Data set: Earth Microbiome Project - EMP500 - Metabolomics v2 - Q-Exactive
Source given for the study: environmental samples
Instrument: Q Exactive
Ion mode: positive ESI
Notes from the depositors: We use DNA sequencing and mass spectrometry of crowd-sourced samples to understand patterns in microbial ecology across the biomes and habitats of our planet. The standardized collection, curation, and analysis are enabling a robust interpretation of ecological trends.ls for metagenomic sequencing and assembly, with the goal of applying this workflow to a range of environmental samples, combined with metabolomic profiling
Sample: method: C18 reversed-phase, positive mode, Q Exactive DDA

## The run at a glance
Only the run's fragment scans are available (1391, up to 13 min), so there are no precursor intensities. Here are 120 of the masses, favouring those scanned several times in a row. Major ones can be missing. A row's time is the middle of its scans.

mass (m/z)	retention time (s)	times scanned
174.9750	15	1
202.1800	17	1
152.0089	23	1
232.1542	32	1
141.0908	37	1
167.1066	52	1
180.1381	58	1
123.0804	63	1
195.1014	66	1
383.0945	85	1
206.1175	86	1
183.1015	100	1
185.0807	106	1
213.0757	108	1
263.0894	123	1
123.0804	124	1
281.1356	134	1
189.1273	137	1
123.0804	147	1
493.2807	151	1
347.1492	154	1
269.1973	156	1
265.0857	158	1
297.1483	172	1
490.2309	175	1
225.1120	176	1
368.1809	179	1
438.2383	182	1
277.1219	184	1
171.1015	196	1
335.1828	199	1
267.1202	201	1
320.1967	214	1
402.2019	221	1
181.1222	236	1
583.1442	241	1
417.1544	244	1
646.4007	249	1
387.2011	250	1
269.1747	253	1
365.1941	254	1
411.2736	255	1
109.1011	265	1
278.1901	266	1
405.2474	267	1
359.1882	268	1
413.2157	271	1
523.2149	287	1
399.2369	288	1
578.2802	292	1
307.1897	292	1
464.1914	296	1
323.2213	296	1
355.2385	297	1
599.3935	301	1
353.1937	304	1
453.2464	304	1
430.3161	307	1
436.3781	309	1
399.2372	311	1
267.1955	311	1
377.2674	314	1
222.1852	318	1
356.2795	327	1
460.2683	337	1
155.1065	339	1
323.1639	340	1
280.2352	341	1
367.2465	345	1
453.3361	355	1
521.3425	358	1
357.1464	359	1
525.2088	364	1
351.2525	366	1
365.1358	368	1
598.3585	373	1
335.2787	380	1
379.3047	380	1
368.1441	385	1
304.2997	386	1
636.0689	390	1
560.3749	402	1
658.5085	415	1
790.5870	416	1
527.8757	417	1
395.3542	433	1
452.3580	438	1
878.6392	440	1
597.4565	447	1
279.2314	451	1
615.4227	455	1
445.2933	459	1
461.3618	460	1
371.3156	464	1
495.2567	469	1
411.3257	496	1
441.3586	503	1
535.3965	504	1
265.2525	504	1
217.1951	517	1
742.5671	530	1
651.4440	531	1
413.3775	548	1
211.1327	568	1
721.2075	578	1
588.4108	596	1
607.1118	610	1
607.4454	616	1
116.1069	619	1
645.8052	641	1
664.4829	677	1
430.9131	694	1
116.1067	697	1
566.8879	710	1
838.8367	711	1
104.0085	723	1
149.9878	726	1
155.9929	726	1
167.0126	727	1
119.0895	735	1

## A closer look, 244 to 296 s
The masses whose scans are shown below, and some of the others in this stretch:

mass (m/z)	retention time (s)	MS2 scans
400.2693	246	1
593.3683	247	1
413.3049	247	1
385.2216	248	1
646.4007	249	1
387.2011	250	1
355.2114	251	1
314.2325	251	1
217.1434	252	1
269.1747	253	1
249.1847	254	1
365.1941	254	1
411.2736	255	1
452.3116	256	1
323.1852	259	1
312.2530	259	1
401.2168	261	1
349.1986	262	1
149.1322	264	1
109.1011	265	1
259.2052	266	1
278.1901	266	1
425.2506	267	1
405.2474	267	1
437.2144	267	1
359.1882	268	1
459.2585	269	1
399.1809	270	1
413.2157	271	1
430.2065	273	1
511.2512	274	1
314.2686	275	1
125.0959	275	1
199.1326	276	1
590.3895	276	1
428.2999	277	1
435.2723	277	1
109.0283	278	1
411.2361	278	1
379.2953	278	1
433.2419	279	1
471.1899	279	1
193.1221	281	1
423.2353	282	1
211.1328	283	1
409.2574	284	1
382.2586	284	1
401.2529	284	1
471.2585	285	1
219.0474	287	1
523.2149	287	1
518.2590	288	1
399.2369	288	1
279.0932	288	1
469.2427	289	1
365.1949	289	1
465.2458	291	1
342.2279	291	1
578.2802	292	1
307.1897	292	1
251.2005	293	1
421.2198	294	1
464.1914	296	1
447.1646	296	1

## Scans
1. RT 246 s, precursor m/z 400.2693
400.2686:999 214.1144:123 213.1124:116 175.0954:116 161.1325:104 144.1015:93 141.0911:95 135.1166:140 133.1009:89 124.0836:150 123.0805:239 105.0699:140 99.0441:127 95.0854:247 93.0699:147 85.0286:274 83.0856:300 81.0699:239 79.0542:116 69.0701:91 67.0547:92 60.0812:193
acylcarnitine; CAR 14:2;O2; C21H37NO6; [M+H]+.
Fragment ions: 60.0812: C3H10N+; 67.0547: C5H7+; 69.0701: C5H9+; 79.0542: C6H7+; 81.0699: C6H9+; 83.0856: C6H11+; 85.0286: C4H5O2+; 93.0699: C7H9+; 95.0854: C7H11+; 99.0441: C5H7O2+; 105.0699: C8H9+; 123.0805: C8H11O+; 133.1009: C10H13+; 135.1166: C10H15+; 141.0911: C8H13O2+; 144.1015: C7H14NO2+; 161.1325: C12H17+; 175.0954: C8H15O4+; 213.1124: C11H17O4+; 400.2686: C21H38NO6+ precursor

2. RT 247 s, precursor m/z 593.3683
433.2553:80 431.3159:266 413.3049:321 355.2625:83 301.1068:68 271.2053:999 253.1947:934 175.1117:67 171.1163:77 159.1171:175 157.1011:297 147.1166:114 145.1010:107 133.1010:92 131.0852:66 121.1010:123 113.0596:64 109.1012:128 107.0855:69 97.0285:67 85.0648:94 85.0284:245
The ion is C33H53O9+. Likely class: Steroids and steroid derivatives.
Fragment ions: 85.0284: C4H5O2+; 85.0648: C5H9O+; 97.0285: C5H5O2+; 107.0855: C8H11+; 109.1012: C8H13+; 113.0596: C6H9O2+; 121.1010: C9H13+; 131.0852: C10H11+; 133.1010: C10H13+; 145.1010: C11H13+; 147.1166: C11H15+; 157.1011: C12H13+; 159.1171: C12H15+; 171.1163: C13H15+; 175.1117: C12H15O+; 253.1947: C19H25+; 271.2053: C19H27O+; 301.1068: C17H17O5+; 355.2625: C24H35O2+; 413.3049: C27H41O3+; 431.3159: C27H43O4+

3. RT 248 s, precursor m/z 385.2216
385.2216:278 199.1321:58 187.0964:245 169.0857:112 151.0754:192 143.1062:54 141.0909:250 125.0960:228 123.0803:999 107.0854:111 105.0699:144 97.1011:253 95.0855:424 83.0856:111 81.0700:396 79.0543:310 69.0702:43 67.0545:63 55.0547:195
Best ion formula, uncertain: C20H33O7+. This ion alone may not settle the call.
Fragment ions: 55.0547: C4H7+; 67.0545: C5H7+; 69.0702: C5H9+; 79.0543: C6H7+; 81.0700: C6H9+; 83.0856: C6H11+; 95.0855: C7H11+; 97.1011: C7H13+; 105.0699: C8H9+; 107.0854: C8H11+; 123.0803: C8H11O+; 125.0960: C8H13O+; 141.0909: C8H13O2+; 143.1062: C8H15O2+; 151.0754: C9H11O2+; 169.0857: C9H13O3+; 187.0964: C9H15O4+; 199.1321: C11H19O3+; 385.2216: C20H33O7+ precursor

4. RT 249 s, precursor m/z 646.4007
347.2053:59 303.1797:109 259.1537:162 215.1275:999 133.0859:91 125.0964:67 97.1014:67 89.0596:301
C29H60NO14+; most likely C29H56O14 as [M+NH4]+. No structure assigned.
Fragment ions: 89.0596: C4H9O2+; 97.1014: C7H13+; 125.0964: C8H13O+; 133.0859: C6H13O3+; 215.1275: C11H19O4+; 259.1537: C13H23O5+; 303.1797: C15H27O6+; 347.2053: C17H31O7+
Chance of each structure for C29H56O14 [M+NH4]+: O=C(O)CCCCCCCC(=O)OCCOCCOCCOCCOCCOCCOCCOCCOCCOCCO (in silico) 0.16; none of these 0.84

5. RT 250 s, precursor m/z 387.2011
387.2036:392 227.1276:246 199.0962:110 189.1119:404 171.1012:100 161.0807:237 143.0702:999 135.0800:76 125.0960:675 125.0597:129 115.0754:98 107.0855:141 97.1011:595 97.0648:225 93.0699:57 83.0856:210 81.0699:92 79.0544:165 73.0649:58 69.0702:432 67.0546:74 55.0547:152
The ion is C19H31O8+.
Fragment ions: 55.0547: C4H7+; 67.0546: C5H7+; 69.0702: C5H9+; 73.0649: C4H9O+; 79.0544: C6H7+; 81.0699: C6H9+; 83.0856: C6H11+; 93.0699: C7H9+; 97.0648: C6H9O+; 97.1011: C7H13+; 107.0855: C8H11+; 115.0754: C6H11O2+; 125.0597: C7H9O2+; 125.0960: C8H13O+; 135.0800: C9H11O+; 143.0702: C7H11O3+; 161.0807: C7H13O4+; 171.1012: C9H15O3+; 189.1119: C9H17O4+; 199.0962: C10H15O4+; 227.1276: C12H19O4+; 387.2036: C19H31O8+ precursor

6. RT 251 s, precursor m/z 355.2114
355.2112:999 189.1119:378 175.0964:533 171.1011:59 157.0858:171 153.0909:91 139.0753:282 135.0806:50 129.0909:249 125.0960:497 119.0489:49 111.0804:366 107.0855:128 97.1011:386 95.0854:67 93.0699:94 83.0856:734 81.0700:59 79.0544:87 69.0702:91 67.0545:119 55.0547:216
Best ion formula, uncertain: C19H31O6+.
Fragment ions: 55.0547: C4H7+; 67.0545: C5H7+; 69.0702: C5H9+; 79.0544: C6H7+; 81.0700: C6H9+; 83.0856: C6H11+; 93.0699: C7H9+; 95.0854: C7H11+; 97.1011: C7H13+; 107.0855: C8H11+; 111.0804: C7H11O+; 119.0489: C8H7O+; 125.0960: C8H13O+; 129.0909: C7H13O2+; 135.0806: C9H11O+; 139.0753: C8H11O2+; 153.0909: C9H13O2+; 157.0858: C8H13O3+; 171.1011: C9H15O3+; 175.0964: C8H15O4+; 189.1119: C9H17O4+; 355.2112: C19H31O6+ precursor

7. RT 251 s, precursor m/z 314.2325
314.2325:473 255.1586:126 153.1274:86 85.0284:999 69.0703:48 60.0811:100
[M+H]+ of CAR 10:1, C17H31NO4 (rule-based lipid annotation).
Fragment ions: 60.0811: C3H10N+; 69.0703: C5H9+; 85.0284: C4H5O2+; 153.1274: C10H17O+; 255.1586: C14H23O4+ loss of C3H9N; 314.2325: C17H32NO4+ precursor

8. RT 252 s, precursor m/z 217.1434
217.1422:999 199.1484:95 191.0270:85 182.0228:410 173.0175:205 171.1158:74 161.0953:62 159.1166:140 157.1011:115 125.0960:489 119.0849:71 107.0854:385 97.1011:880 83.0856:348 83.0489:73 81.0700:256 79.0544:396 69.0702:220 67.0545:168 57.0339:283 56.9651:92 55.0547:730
The ion is C11H21O4+.
Fragment ions: 55.0547: C4H7+; 57.0339: C3H5O+; 67.0545: C5H7+; 69.0702: C5H9+; 79.0544: C6H7+; 81.0700: C6H9+; 83.0489: C5H7O+; 83.0856: C6H11+; 97.1011: C7H13+; 107.0854: C8H11+; 119.0849: C9H11+; 125.0960: C8H13O+ loss of C3H8O3; 217.1422: C11H21O4+ precursor

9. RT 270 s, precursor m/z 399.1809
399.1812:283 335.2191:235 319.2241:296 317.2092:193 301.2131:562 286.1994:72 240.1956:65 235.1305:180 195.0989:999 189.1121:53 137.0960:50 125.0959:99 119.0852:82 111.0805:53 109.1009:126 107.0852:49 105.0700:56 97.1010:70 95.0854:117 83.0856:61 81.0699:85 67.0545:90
C18H32NaO6S+; most likely C18H32O6S as [M+Na]+. No structure assigned.
Fragment ions: 67.0545: C5H7+; 81.0699: C6H9+; 83.0856: C6H11+; 95.0854: C7H11+; 97.1010: C7H13+; 105.0700: C8H9+; 107.0852: C8H11+; 109.1009: C8H13+; 111.0805: C7H11O+; 119.0852: C9H11+; 125.0959: C8H13O+; 137.0960: C9H13O+; 189.1121: C9H17O4+; 195.0989: C9H16NaO3+; 235.1305: C12H20NaO3+; 301.2131: C18H30NaO2+ loss of H2O4S; 317.2092: C18H30NaO3+ loss of H2O3S; 319.2241: C18H32NaO3+ loss of SO3; 335.2191: C18H32NaO4+ loss of O2S; 399.1812: C18H32NaO6S+ precursor

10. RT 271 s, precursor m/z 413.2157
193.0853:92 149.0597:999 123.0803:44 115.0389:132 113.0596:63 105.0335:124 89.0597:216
Best ion formula, uncertain: C21H33O8+. This ion alone may not settle the call.
Fragment ions: 89.0597: C4H9O2+; 105.0335: C7H5O+; 113.0596: C6H9O2+; 115.0389: C5H7O3+; 123.0803: C8H11O+; 149.0597: C9H9O2+; 193.0853: C11H13O3+

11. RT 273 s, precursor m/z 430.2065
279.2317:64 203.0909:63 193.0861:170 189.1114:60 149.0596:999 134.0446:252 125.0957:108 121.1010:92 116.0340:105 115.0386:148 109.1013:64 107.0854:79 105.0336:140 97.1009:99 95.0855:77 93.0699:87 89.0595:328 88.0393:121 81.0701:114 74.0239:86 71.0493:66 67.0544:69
The ion is C20H32NO9+. Likely class: Benzene and substituted derivatives.
Fragment ions: 67.0544: C5H7+; 71.0493: C4H7O+; 81.0701: C6H9+; 89.0595: C4H9O2+; 93.0699: C7H9+; 95.0855: C7H11+; 97.1009: C7H13+; 105.0336: C7H5O+; 107.0854: C8H11+; 109.1013: C8H13+; 115.0386: C5H7O3+; 121.1010: C9H13+; 125.0957: C8H13O+; 149.0596: C9H9O2+; 189.1114: C9H17O4+; 193.0861: C11H13O3+; 203.0909: C9H15O5+; 279.2317: C18H31O2+

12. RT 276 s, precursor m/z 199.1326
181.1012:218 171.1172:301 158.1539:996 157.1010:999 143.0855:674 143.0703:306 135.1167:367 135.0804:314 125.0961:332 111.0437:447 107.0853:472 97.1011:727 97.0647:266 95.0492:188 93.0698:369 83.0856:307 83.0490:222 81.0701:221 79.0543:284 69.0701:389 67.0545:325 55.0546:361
The ion is C11H19O3+.
Fragment ions: 55.0546: C4H7+; 67.0545: C5H7+; 69.0701: C5H9+; 79.0543: C6H7+; 81.0701: C6H9+; 83.0490: C5H7O+; 83.0856: C6H11+; 93.0698: C7H9+; 95.0492: C6H7O+; 97.0647: C6H9O+; 97.1011: C7H13+; 107.0853: C8H11+ loss of C3H8O3; 111.0437: C6H7O2+ loss of C5H12O; 125.0961: C8H13O+ loss of C3H6O2; 135.0804: C9H11O+; 135.1167: C10H15+ loss of CH2O2 + H2O; 143.0703: C7H11O3+ loss of C4H8

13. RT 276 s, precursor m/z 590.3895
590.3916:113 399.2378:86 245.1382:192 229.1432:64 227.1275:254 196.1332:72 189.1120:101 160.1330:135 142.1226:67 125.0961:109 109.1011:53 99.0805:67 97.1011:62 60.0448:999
Formula candidates: C30H56NO10+, score 0.78. Assuming C30H56NO10+: assigned product ions: 399.2378 C21H35O7+, 245.1382 C12H21O5+, 229.1432 C12H21O4+, 227.1275 C12H19O4+, 196.1332 C11H18NO2+, 189.1120 C9H17O4+, 160.1330 C8H18NO2+, 125.0961 C8H13O+, 109.1011 C8H13+, 99.0805 C6H11O+, 97.1011 C7H13+.

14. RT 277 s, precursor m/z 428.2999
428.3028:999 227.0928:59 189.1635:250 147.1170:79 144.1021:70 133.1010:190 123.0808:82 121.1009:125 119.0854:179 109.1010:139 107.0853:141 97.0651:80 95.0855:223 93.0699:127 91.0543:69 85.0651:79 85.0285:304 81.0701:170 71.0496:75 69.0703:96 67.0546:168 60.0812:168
CAR 16:2;O2, C23H41NO6, [M+H]+; acylcarnitine by its class-specific fragments. Only the carbons, unsaturation and extra oxygens of the chain are known.
Fragment ions: 60.0812: C3H10N+; 67.0546: C5H7+; 69.0703: C5H9+; 71.0496: C4H7O+; 81.0701: C6H9+; 85.0285: C4H5O2+; 85.0651: C5H9O+; 91.0543: C7H7+; 93.0699: C7H9+; 95.0855: C7H11+; 97.0651: C6H9O+; 107.0853: C8H11+; 109.1010: C8H13+; 119.0854: C9H11+; 121.1009: C9H13+; 123.0808: C8H11O+; 133.1010: C10H13+; 144.1021: C7H14NO2+; 147.1170: C11H15+; 189.1635: C14H21+; 428.3028: C23H42NO6+ precursor

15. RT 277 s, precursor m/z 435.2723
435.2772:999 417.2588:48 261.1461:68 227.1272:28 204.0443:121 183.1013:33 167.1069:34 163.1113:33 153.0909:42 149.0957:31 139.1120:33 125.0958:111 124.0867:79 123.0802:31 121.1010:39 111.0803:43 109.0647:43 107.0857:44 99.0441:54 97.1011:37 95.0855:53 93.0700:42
Formula candidates: C21H35N6O4+, score 0.21. Small ions: 167.1069 C10H15O2+, 163.1113 C11H15O+, 153.0909 C9H13O2+, 149.0957 C10H13O+, 139.1120 C9H15O+, 125.0958 C8H13O+, 124.0867 C6H10N3+, 123.0802 C8H11O+, 121.1010 C9H13+, 111.0803 C7H11O+, 109.0647 C7H9O+, 107.0857 C8H11+, 99.0441 C5H7O2+, 97.1011 C7H13+, 95.0855 C7H11+, 93.0700 C7H9+.

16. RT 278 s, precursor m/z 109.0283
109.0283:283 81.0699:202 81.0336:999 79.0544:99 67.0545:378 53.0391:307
The ion is C6H5O2+.
Fragment ions: 53.0391: C4H5+ loss of C2O2; 81.0336: C5H5O+ loss of CO; 109.0283: C6H5O2+ precursor
Chance of each structure: 1,4-benzoquinone, O=C1C=CC(=O)C=C1 as [M+H]+ 0.27; 5-Hydroxymethyl-2-furancarboxaldehyde, O=Cc1ccc(CO)o1 as [M+H-H2O]+ 0.10; 1,2-Benzoquinone, O=C1C=CC=CC1=O as [M+H]+ 0.06; none of these 0.57

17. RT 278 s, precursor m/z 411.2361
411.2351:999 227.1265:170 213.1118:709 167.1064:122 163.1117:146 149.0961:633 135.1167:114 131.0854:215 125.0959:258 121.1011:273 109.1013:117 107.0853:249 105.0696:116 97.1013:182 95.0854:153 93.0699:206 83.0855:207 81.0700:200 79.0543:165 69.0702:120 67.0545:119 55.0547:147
The ion is C22H35O7+. This ion alone may not settle the call.
Fragment ions: 55.0547: C4H7+; 67.0545: C5H7+; 69.0702: C5H9+; 79.0543: C6H7+; 81.0700: C6H9+; 83.0855: C6H11+; 93.0699: C7H9+; 95.0854: C7H11+; 97.1013: C7H13+; 105.0696: C8H9+; 107.0853: C8H11+; 109.1013: C8H13+; 121.1011: C9H13+; 125.0959: C8H13O+; 131.0854: C10H11+; 135.1167: C10H15+; 149.0961: C10H13O+; 163.1117: C11H15O+; 167.1064: C10H15O2+; 213.1118: C11H17O4+; 411.2351: C22H35O7+ precursor

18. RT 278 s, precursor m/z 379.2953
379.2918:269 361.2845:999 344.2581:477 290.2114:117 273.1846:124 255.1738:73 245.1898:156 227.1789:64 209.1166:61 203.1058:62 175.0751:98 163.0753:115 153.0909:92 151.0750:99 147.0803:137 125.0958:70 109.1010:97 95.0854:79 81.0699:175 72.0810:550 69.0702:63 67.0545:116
C22H39N2O3+; most likely C22H38N2O3 as [M+H]+. No structure assigned.
Fragment ions: 67.0545: C5H7+; 69.0702: C5H9+; 72.0810: C4H10N+; 81.0699: C6H9+; 95.0854: C7H11+; 109.1010: C8H13+; 125.0958: C8H13O+; 147.0803: C10H11O+; 151.0750: C9H11O2+; 153.0909: C9H13O2+; 163.0753: C10H11O2+; 175.0751: C11H11O2+; 203.1058: C13H15O2+; 209.1166: C12H17O3+; 245.1898: C17H25O+; 290.2114: C18H28NO2+ loss of C4H11NO; 344.2581: C22H34NO2+ loss of H2O + NH3; 361.2845: C22H37N2O2+ loss of H2O; 379.2918: C22H39N2O3+ precursor

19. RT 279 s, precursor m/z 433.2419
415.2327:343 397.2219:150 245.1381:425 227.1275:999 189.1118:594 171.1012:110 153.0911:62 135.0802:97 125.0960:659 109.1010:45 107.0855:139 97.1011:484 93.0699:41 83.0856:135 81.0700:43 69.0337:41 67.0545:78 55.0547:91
Best ion formula, uncertain: C21H37O9+.
Fragment ions: 55.0547: C4H7+; 67.0545: C5H7+; 69.0337: C4H5O+; 81.0700: C6H9+; 83.0856: C6H11+; 93.0699: C7H9+; 97.1011: C7H13+; 107.0855: C8H11+; 109.1010: C8H13+; 125.0960: C8H13O+; 135.0802: C9H11O+; 153.0911: C9H13O2+; 171.1012: C9H15O3+; 189.1118: C9H17O4+; 227.1275: C12H19O4+; 245.1381: C12H21O5+; 397.2219: C21H33O7+ loss of 2 H2O; 415.2327: C21H35O8+ loss of H2O

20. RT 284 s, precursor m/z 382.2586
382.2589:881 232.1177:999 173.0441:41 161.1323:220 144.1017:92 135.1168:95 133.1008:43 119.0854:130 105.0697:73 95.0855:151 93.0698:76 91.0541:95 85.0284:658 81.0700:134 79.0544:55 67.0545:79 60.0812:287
[M+H]+ of CAR 14:3;O, C21H35NO5 (rule-based lipid annotation).
Fragment ions: 60.0812: C3H10N+; 67.0545: C5H7+; 79.0544: C6H7+; 81.0700: C6H9+; 85.0284: C4H5O2+; 91.0541: C7H7+; 93.0698: C7H9+; 95.0855: C7H11+; 105.0697: C8H9+; 119.0854: C9H11+; 133.1008: C10H13+; 135.1168: C10H15+; 144.1017: C7H14NO2+; 161.1323: C12H17+; 173.0441: C7H9O5+; 232.1177: C10H18NO5+; 382.2589: C21H36NO5+ precursor

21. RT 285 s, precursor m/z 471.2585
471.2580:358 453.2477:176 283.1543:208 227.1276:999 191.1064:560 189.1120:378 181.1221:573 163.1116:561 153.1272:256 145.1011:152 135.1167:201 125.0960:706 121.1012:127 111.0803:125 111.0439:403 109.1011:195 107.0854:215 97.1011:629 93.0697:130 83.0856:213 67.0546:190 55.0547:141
Best ion formula, uncertain: C24H39O9+.
Fragment ions: 55.0547: C4H7+; 67.0546: C5H7+; 83.0856: C6H11+; 93.0697: C7H9+; 97.1011: C7H13+; 107.0854: C8H11+; 109.1011: C8H13+; 111.0439: C6H7O2+; 111.0803: C7H11O+; 121.1012: C9H13+; 125.0960: C8H13O+; 135.1167: C10H15+; 145.1011: C11H13+; 153.1272: C10H17O+; 163.1116: C11H15O+; 181.1221: C11H17O2+; 189.1120: C9H17O4+; 191.1064: C12H15O2+; 227.1276: C12H19O4+; 283.1543: C15H23O5+; 453.2477: C24H37O8+ loss of H2O; 471.2580: C24H39O9+ precursor

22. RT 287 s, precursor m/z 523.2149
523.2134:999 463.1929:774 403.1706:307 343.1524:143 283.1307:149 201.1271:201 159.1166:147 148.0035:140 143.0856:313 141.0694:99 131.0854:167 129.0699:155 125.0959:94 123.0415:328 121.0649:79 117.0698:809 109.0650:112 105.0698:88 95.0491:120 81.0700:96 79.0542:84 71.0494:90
C24H36NaO11+; most likely C24H36O11 as [M+Na]+. No structure assigned.
Fragment ions: 71.0494: C4H7O+; 79.0542: C6H7+; 81.0700: C6H9+; 95.0491: C6H7O+; 105.0698: C8H9+; 109.0650: C7H9O+; 117.0698: C9H9+; 121.0649: C8H9O+; 123.0415: C5H8NaO2+; 125.0959: C8H13O+; 129.0699: C10H9+; 131.0854: C10H11+; 141.0694: C11H9+; 143.0856: C11H11+; 159.1166: C12H15+; 201.1271: C14H17O+; 283.1307: C16H20NaO3+; 343.1524: C18H24NaO5+; 463.1929: C22H32NaO9+ loss of C2H4O2; 523.2134: C24H36NaO11+ precursor

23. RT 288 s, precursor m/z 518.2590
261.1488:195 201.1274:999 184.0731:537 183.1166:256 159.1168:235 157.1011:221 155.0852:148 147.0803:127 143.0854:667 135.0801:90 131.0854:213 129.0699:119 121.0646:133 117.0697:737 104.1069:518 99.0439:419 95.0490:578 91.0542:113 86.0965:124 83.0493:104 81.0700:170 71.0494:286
Appears at about the same time as scan 22, and the two masses fit one molecule, C24H36O11, as [M+Na]+ there and [M+NH4]+ here. So this ion is probably C24H40NO11+.
Fragment ions: 71.0494: C4H7O+; 81.0700: C6H9+; 83.0493: C5H7O+; 91.0542: C7H7+; 95.0490: C6H7O+; 99.0439: C5H7O2+; 117.0697: C9H9+; 121.0646: C8H9O+; 129.0699: C10H9+; 131.0854: C10H11+; 135.0801: C9H11O+; 143.0854: C11H11+; 147.0803: C10H11O+; 155.0852: C12H11+; 157.1011: C12H13+; 159.1168: C12H15+; 183.1166: C14H15+; 201.1274: C14H17O+; 261.1488: C16H21O3+

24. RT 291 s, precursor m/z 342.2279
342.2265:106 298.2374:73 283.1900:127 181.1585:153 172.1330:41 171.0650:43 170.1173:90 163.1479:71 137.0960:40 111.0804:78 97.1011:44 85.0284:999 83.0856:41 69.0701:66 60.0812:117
Lipid: CAR 11:2;O (C18H31NO5, [M+H]+). Only the carbons, unsaturation and extra oxygens of the chain are known.
Fragment ions: 60.0812: C3H10N+; 69.0701: C5H9+; 83.0856: C6H11+; 85.0284: C4H5O2+; 97.1011: C7H13+; 111.0804: C7H11O+; 137.0960: C9H13O+; 163.1479: C12H19+; 170.1173: C9H16NO2+; 171.0650: C8H11O4+; 172.1330: C9H18NO2+; 181.1585: C12H21O+; 283.1900: C16H27O4+ loss of C2H5NO; 298.2374: C17H32NO3+ loss of CO2; 342.2265: C18H32NO5+ precursor

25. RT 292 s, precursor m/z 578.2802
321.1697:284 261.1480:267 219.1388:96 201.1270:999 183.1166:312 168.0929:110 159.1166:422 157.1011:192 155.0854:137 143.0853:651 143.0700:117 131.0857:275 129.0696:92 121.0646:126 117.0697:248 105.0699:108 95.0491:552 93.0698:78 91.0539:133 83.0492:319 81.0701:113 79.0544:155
C26H44NO13+; most likely C26H40O13 as [M+NH4]+. No structure assigned.
Fragment ions: 79.0544: C6H7+; 81.0701: C6H9+; 83.0492: C5H7O+; 91.0539: C7H7+; 93.0698: C7H9+; 95.0491: C6H7O+; 105.0699: C8H9+; 117.0697: C9H9+; 121.0646: C8H9O+; 129.0696: C10H9+; 131.0857: C10H11+; 143.0700: C7H11O3+; 143.0853: C11H11+; 155.0854: C12H11+; 157.1011: C12H13+; 159.1166: C12H15+; 168.0929: C13H12+•; 183.1166: C14H15+; 201.1270: C14H17O+; 219.1388: C14H19O2+; 261.1480: C16H21O3+; 321.1697: C18H25O5+

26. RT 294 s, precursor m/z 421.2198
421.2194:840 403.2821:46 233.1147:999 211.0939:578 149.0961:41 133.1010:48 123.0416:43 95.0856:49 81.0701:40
C21H34NaO7+; most likely C21H34O7 as [M+Na]+. No structure assigned.
Fragment ions: 81.0701: C6H9+; 95.0856: C7H11+; 123.0416: C5H8NaO2+; 133.1010: C10H13+; 149.0961: C10H13O+; 211.0939: C9H16NaO4+; 233.1147: C12H18NaO3+; 421.2194: C21H34NaO7+ precursor

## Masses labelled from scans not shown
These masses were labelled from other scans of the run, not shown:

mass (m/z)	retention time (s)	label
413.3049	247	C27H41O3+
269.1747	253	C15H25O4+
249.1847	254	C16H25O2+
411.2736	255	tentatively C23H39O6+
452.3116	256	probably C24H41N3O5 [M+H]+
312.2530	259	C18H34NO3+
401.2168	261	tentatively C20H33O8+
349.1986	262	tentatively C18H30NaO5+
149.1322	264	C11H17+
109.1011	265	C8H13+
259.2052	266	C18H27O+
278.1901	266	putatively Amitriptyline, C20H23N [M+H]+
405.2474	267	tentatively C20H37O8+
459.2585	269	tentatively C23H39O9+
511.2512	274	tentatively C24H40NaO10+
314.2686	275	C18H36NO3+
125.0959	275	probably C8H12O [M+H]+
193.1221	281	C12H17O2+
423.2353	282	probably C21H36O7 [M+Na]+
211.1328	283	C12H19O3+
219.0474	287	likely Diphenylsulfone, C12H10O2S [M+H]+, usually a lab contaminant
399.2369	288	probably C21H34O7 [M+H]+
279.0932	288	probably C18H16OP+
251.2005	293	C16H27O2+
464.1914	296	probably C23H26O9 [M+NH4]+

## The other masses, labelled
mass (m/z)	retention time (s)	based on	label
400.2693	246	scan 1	CAR 14:2;O2, C21H37NO6 [M+H]+
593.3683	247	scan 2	C33H53O9+
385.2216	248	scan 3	tentatively C20H33O7+
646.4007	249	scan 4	probably C29H56O14 [M+NH4]+
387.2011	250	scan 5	C19H31O8+
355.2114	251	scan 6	tentatively C19H31O6+
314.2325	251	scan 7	CAR 10:1, C17H31NO4 [M+H]+
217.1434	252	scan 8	C11H21O4+
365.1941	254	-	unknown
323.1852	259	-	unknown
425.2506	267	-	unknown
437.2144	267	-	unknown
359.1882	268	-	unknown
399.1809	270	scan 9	probably C18H32O6S [M+Na]+
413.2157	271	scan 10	tentatively C21H33O8+
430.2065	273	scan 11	C20H32NO9+
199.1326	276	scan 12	C11H19O3+
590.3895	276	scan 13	unknown
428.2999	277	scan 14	CAR 16:2;O2, C23H41NO6 [M+H]+
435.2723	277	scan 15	unknown
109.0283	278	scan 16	C6H5O2+
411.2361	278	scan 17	probably C22H35O7+
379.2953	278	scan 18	probably C22H38N2O3 [M+H]+
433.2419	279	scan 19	tentatively C21H37O9+
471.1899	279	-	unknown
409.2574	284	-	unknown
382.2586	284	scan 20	CAR 14:3;O, C21H35NO5 [M+H]+
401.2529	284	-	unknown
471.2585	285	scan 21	tentatively C24H39O9+
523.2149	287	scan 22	probably C24H36O11 [M+Na]+
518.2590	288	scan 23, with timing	probably [M+NH4]+ of the molecule that gives 523.2149 (C24H36O11)
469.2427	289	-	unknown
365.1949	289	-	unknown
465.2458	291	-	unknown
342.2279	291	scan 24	CAR 11:2;O, C18H31NO5 [M+H]+
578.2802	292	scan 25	probably C26H40O13 [M+NH4]+
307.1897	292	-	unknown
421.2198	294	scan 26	probably C21H34O7 [M+Na]+
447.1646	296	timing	probably [M+H]+ of the molecule that gives 464.1914 (C23H26O9)

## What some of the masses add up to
- At 287 s, 2 masses probably come from one molecule, C24H36O11: 523.2149 [M+Na]+ and 518.2590 [M+NH4]+.
- At 296 s, 2 masses probably come from one molecule, C23H26O9: 464.1914 [M+NH4]+ and 447.1646 [M+H]+.